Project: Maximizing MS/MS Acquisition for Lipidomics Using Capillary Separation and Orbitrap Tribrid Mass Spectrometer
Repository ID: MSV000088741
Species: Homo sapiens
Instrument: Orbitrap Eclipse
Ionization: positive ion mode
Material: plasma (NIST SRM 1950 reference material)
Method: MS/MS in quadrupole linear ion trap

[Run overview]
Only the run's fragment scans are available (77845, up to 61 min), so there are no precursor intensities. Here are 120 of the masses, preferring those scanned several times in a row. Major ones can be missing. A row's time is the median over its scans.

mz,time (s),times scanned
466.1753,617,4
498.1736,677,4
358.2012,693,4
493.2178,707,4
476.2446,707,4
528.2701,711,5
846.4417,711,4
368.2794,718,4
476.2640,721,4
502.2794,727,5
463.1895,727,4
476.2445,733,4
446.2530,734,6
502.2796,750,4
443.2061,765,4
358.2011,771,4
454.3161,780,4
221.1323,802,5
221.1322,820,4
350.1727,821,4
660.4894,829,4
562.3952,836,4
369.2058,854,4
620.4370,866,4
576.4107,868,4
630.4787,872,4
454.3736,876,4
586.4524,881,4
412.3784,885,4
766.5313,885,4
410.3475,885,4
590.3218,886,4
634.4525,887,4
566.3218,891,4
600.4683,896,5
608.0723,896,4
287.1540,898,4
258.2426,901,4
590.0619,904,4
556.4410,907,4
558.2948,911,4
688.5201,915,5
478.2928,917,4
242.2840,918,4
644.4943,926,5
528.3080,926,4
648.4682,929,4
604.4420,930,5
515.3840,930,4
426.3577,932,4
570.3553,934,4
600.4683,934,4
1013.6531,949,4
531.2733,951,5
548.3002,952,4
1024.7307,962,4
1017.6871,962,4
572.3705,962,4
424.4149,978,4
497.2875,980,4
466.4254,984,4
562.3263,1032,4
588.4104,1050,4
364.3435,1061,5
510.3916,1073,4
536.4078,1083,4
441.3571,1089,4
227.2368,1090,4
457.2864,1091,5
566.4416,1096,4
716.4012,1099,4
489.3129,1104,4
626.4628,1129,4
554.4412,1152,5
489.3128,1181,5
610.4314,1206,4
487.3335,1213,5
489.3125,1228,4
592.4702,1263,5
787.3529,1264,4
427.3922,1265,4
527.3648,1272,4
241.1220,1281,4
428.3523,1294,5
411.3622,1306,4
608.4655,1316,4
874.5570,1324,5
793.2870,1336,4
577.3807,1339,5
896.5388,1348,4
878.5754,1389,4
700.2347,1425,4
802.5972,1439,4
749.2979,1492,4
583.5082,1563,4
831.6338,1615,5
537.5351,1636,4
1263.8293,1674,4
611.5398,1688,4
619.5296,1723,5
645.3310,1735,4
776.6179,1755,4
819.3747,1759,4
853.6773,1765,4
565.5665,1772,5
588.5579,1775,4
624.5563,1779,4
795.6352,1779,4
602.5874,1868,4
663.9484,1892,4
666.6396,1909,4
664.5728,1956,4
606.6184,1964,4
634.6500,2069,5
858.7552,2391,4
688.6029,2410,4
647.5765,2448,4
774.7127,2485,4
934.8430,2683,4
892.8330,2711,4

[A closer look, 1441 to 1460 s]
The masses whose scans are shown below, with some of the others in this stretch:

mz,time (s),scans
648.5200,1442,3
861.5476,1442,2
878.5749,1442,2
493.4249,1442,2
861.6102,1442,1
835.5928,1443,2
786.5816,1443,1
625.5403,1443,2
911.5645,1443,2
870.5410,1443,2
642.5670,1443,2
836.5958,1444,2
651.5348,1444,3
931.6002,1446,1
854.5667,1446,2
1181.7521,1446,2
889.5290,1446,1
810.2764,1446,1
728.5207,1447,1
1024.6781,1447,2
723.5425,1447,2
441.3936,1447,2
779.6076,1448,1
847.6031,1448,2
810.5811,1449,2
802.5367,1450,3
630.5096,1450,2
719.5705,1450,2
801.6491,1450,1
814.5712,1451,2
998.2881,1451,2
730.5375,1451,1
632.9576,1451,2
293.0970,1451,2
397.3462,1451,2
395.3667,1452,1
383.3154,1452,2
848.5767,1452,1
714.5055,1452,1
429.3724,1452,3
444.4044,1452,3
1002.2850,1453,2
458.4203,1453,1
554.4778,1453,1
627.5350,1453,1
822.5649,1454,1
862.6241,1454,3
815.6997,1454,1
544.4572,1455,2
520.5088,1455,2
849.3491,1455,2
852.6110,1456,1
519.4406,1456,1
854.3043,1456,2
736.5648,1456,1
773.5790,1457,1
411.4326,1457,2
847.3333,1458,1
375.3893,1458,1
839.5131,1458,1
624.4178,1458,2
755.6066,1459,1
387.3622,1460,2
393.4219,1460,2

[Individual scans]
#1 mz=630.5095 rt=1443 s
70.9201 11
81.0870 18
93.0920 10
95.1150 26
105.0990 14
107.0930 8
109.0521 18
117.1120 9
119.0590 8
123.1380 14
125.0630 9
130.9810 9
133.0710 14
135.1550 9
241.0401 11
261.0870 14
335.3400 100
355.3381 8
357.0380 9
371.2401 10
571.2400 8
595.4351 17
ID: Best ion formula, uncertain: C39H68NO5+. This scan alone may not settle the call. Some main peaks are unassigned, so the spectrum may be mixed.

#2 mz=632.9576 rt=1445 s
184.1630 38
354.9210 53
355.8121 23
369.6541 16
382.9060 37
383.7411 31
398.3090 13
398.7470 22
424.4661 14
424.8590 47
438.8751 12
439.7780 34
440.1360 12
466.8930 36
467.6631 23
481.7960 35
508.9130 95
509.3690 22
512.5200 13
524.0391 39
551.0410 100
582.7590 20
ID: Reads as inorganic or metal-containing ion.

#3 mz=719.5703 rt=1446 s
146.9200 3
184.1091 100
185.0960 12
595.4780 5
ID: A weak lead: SM 34:0;O4, C39H81N2O8P, [M+H-H2O]+.
Peak assignments:
  m/z 595.4780 C31H68N2O6P+ (loss of C8H12O)
  m/z 185.0960 C13H13O+
  m/z 184.1091 C6H19NO3P+

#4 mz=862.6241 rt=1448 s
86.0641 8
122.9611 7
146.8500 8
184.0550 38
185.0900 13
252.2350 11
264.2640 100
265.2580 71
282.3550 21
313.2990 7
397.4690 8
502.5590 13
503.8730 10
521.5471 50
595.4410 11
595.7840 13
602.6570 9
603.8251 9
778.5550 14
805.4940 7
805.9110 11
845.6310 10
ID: Best ion formula, uncertain: C46H88NO13+. Some main peaks are unassigned, so the spectrum may be mixed.

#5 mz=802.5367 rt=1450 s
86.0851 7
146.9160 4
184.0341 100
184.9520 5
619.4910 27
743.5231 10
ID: A weak lead: PC 36:5, C44H78NO8P, [M+Na]+. Another ion of the same compound would help confirm this.

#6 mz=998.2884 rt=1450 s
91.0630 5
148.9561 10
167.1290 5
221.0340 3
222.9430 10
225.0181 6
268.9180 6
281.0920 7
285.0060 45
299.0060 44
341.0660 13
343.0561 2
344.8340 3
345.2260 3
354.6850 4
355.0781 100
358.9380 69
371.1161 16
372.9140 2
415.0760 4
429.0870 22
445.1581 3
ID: Reads as siloxane background ion. This scan alone may not settle the call.

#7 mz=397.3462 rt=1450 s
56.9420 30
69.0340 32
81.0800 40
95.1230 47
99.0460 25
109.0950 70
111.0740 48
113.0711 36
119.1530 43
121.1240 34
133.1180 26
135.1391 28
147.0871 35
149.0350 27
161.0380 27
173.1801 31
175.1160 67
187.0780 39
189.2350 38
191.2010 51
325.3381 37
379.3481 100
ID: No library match. Formula: undetermined.

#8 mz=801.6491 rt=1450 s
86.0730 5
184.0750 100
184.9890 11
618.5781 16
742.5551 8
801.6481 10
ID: Best ion formula, uncertain: C45H90N2O7P+.
Peak assignments:
  m/z 801.6481 C45H90N2O7P+ precursor
  m/z 618.5781 C40H76NO3+ (loss of C5H14NO4P)
  m/z 184.0750 C12H10NO+

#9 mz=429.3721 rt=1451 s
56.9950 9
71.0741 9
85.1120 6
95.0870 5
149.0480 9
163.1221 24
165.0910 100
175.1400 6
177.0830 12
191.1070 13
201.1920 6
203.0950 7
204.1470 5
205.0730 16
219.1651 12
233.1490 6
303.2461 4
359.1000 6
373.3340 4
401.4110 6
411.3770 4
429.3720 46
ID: Best ion formula, uncertain: C29H49O2+.
Peak assignments:
  m/z 429.3720 C29H49O2+ precursor
  m/z 191.1070 C12H15O2+
  m/z 165.0910 C10H13O2+

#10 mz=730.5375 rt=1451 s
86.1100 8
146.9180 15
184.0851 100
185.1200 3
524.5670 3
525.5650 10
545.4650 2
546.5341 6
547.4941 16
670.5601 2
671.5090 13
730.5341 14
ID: C40H77NO8P+; most likely C40H76NO8P as [M+H]+. No structure assigned. Likely class: Glycerophospholipids. This scan alone may not settle the call.
Peak assignments:
  m/z 730.5341 C40H77NO8P+ precursor
  m/z 547.4941 C35H65NO3+•

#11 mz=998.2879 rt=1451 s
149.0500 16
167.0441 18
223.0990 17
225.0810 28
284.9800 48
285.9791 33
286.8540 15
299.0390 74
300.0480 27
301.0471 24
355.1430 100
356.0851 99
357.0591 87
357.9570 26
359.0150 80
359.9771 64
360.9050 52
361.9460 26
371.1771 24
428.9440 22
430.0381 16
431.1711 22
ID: Reads as siloxane background ion. This scan alone may not settle the call.

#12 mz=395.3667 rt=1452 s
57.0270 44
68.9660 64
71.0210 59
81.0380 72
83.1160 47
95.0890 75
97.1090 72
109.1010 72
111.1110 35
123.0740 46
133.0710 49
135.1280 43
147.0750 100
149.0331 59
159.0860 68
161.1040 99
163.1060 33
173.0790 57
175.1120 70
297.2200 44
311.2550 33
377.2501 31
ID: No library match. Formula: undetermined.

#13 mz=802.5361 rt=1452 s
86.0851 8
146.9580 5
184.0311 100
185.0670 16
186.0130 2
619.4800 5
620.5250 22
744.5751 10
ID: A weak lead: PC 36:5, C44H78NO8P, [M+Na]+. Another ion of the same compound would help confirm this.
Peak assignments:
  m/z 619.4800 C36H69NaO4P+ (loss of C8H9NO4)
  m/z 185.0670 C8H11NO4+•

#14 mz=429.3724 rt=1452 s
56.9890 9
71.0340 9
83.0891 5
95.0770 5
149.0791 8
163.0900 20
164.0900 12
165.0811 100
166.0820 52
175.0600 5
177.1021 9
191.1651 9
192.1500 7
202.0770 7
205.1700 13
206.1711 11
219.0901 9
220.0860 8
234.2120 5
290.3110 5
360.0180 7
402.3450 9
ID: Composition C29H49O2+; not identified further. This scan alone may not settle the call. Some main peaks are unassigned, so the spectrum may be mixed.

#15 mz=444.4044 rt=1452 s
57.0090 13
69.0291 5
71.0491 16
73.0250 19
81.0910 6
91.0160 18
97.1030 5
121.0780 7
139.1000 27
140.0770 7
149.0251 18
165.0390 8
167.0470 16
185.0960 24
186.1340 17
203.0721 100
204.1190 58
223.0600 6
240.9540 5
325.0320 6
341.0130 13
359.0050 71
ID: Best ion formula, uncertain: C26H54NO4+. Some main peaks are unassigned, so the spectrum may be mixed.

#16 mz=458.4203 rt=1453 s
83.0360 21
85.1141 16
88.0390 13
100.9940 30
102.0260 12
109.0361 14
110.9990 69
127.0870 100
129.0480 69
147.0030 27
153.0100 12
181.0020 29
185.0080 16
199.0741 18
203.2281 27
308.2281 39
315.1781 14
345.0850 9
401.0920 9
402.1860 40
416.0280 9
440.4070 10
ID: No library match. Formula: undetermined.

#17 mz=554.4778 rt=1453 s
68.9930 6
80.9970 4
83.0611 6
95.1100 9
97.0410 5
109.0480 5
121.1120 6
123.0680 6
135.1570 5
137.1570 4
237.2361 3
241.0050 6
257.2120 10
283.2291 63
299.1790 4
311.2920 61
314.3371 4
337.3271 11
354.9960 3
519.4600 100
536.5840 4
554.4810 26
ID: Best ion formula, uncertain: C33H64NO5+.

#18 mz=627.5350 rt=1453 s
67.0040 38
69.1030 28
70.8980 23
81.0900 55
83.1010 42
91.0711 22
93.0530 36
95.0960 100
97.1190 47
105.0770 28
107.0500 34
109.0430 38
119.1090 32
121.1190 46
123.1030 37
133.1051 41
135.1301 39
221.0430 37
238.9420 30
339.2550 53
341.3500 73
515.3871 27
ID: Best ion formula, uncertain: C41H71O4+. This scan alone may not settle the call. Some main peaks are unassigned, so the spectrum may be mixed.

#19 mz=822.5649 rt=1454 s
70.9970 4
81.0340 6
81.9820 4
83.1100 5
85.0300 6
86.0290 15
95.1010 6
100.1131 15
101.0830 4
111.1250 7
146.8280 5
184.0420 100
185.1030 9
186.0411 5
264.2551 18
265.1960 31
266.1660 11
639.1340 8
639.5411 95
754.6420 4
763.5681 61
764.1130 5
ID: Best ion formula, uncertain: C46H81NO9P+. This scan alone may not settle the call.

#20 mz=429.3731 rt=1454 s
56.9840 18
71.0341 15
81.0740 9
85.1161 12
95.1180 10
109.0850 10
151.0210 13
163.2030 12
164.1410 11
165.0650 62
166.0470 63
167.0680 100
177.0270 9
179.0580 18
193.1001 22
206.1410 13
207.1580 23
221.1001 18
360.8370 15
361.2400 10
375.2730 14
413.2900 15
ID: Best ion formula, uncertain: C29H49O2+. This scan alone may not settle the call. Some main peaks are unassigned, so the spectrum may be mixed.

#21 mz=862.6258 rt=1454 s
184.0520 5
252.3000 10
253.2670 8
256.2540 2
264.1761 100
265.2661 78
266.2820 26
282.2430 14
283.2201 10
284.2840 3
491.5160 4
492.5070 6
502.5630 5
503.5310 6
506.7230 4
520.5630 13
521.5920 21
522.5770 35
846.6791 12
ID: Best ion formula, uncertain: C46H88NO13+.

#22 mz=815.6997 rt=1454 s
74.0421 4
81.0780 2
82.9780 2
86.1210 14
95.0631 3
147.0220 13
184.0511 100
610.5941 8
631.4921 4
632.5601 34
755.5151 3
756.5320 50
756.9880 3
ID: Best ion formula, uncertain: C47H96N2O6P+.

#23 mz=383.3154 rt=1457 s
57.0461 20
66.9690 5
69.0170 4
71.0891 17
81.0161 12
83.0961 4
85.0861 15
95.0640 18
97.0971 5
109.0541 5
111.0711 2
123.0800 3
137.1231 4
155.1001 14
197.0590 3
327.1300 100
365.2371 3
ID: Best ion formula, uncertain: C23H43O4+. May be an in-source fragment. Some main peaks are unassigned, so the spectrum may be mixed.

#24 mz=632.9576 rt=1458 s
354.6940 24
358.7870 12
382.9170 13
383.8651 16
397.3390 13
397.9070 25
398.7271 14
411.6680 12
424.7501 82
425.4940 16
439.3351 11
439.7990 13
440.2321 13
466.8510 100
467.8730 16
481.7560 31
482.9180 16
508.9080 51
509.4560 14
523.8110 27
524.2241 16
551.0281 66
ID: Reads as inorganic or metal-containing ion.

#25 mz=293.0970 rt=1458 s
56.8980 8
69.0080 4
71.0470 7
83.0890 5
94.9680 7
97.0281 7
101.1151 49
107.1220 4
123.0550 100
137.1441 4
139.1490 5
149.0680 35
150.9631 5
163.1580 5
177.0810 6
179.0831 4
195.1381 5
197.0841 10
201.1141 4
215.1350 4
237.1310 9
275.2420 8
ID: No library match. Formula: undetermined.

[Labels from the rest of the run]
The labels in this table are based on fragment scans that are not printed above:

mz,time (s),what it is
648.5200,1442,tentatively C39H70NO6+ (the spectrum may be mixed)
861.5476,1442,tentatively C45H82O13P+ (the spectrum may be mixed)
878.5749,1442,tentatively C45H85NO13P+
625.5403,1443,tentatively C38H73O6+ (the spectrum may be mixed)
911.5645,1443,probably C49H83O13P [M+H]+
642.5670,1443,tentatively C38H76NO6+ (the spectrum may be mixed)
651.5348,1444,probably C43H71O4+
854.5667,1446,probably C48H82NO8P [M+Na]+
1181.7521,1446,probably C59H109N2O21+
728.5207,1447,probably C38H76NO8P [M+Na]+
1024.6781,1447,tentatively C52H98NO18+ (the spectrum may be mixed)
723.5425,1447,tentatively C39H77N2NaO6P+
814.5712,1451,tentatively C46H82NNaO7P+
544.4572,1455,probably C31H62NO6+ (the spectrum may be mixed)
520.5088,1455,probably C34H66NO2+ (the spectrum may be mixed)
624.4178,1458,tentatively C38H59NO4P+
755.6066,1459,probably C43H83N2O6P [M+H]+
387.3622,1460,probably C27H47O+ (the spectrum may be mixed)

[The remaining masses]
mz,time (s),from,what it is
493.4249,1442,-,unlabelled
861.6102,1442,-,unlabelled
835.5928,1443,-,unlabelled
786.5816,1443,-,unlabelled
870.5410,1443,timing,probably [M+K]+ of the molecule that gives 854.5667 (C48H82NO8P)
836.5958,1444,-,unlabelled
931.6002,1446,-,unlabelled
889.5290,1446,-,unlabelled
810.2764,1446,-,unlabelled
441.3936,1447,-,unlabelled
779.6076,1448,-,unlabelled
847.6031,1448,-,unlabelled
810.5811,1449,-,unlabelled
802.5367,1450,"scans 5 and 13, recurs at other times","tentatively PC 36:5, C44H78NO8P [M+Na]+ (perhaps background, or a peak's tail)"
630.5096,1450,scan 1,tentatively C39H68NO5+ (the spectrum may be mixed)
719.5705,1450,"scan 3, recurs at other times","tentatively SM 34:0;O4, C39H81N2O8P [M+H-H2O]+ (perhaps background, or a peak's tail)"
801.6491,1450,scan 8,tentatively C45H90N2O7P+
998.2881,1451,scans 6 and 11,probably a siloxane background ion
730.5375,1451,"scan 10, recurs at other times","probably C40H76NO8P [M+H]+ (perhaps background, or a peak's tail)"
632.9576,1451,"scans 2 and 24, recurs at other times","probably an inorganic or metal-containing ion (perhaps background, or a peak's tail)"
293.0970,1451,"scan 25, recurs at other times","unlabelled (perhaps background, or a peak's tail)"
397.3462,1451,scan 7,unlabelled
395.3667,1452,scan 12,unlabelled
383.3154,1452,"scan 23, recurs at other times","tentatively C23H43O4+ (the spectrum may be mixed) (perhaps background, or a peak's tail)"
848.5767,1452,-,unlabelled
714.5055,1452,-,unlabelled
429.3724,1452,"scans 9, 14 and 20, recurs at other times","tentatively C29H49O2+ (perhaps background, or a peak's tail)"
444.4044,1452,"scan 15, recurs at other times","tentatively C26H54NO4+ (the spectrum may be mixed) (perhaps background, or a peak's tail)"
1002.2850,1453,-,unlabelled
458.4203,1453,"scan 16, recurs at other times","unlabelled (perhaps background, or a peak's tail)"
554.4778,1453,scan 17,tentatively C33H64NO5+
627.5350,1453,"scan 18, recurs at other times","tentatively C41H71O4+ (the spectrum may be mixed) (perhaps background, or a peak's tail)"
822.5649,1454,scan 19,tentatively C46H81NO9P+
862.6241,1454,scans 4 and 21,tentatively C46H88NO13+ (the spectrum may be mixed)
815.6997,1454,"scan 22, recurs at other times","tentatively C47H96N2O6P+ (perhaps background, or a peak's tail)"
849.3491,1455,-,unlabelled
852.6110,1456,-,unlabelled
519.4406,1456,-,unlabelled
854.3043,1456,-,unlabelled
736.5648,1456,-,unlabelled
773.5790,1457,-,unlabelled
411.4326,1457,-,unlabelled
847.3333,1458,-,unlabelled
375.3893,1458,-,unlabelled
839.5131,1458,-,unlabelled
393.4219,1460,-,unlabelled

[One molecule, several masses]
- At 1446 s, 2 masses probably come from one molecule, C48H82NO8P: 854.5667 [M+Na]+ and 870.5410 [M+K]+.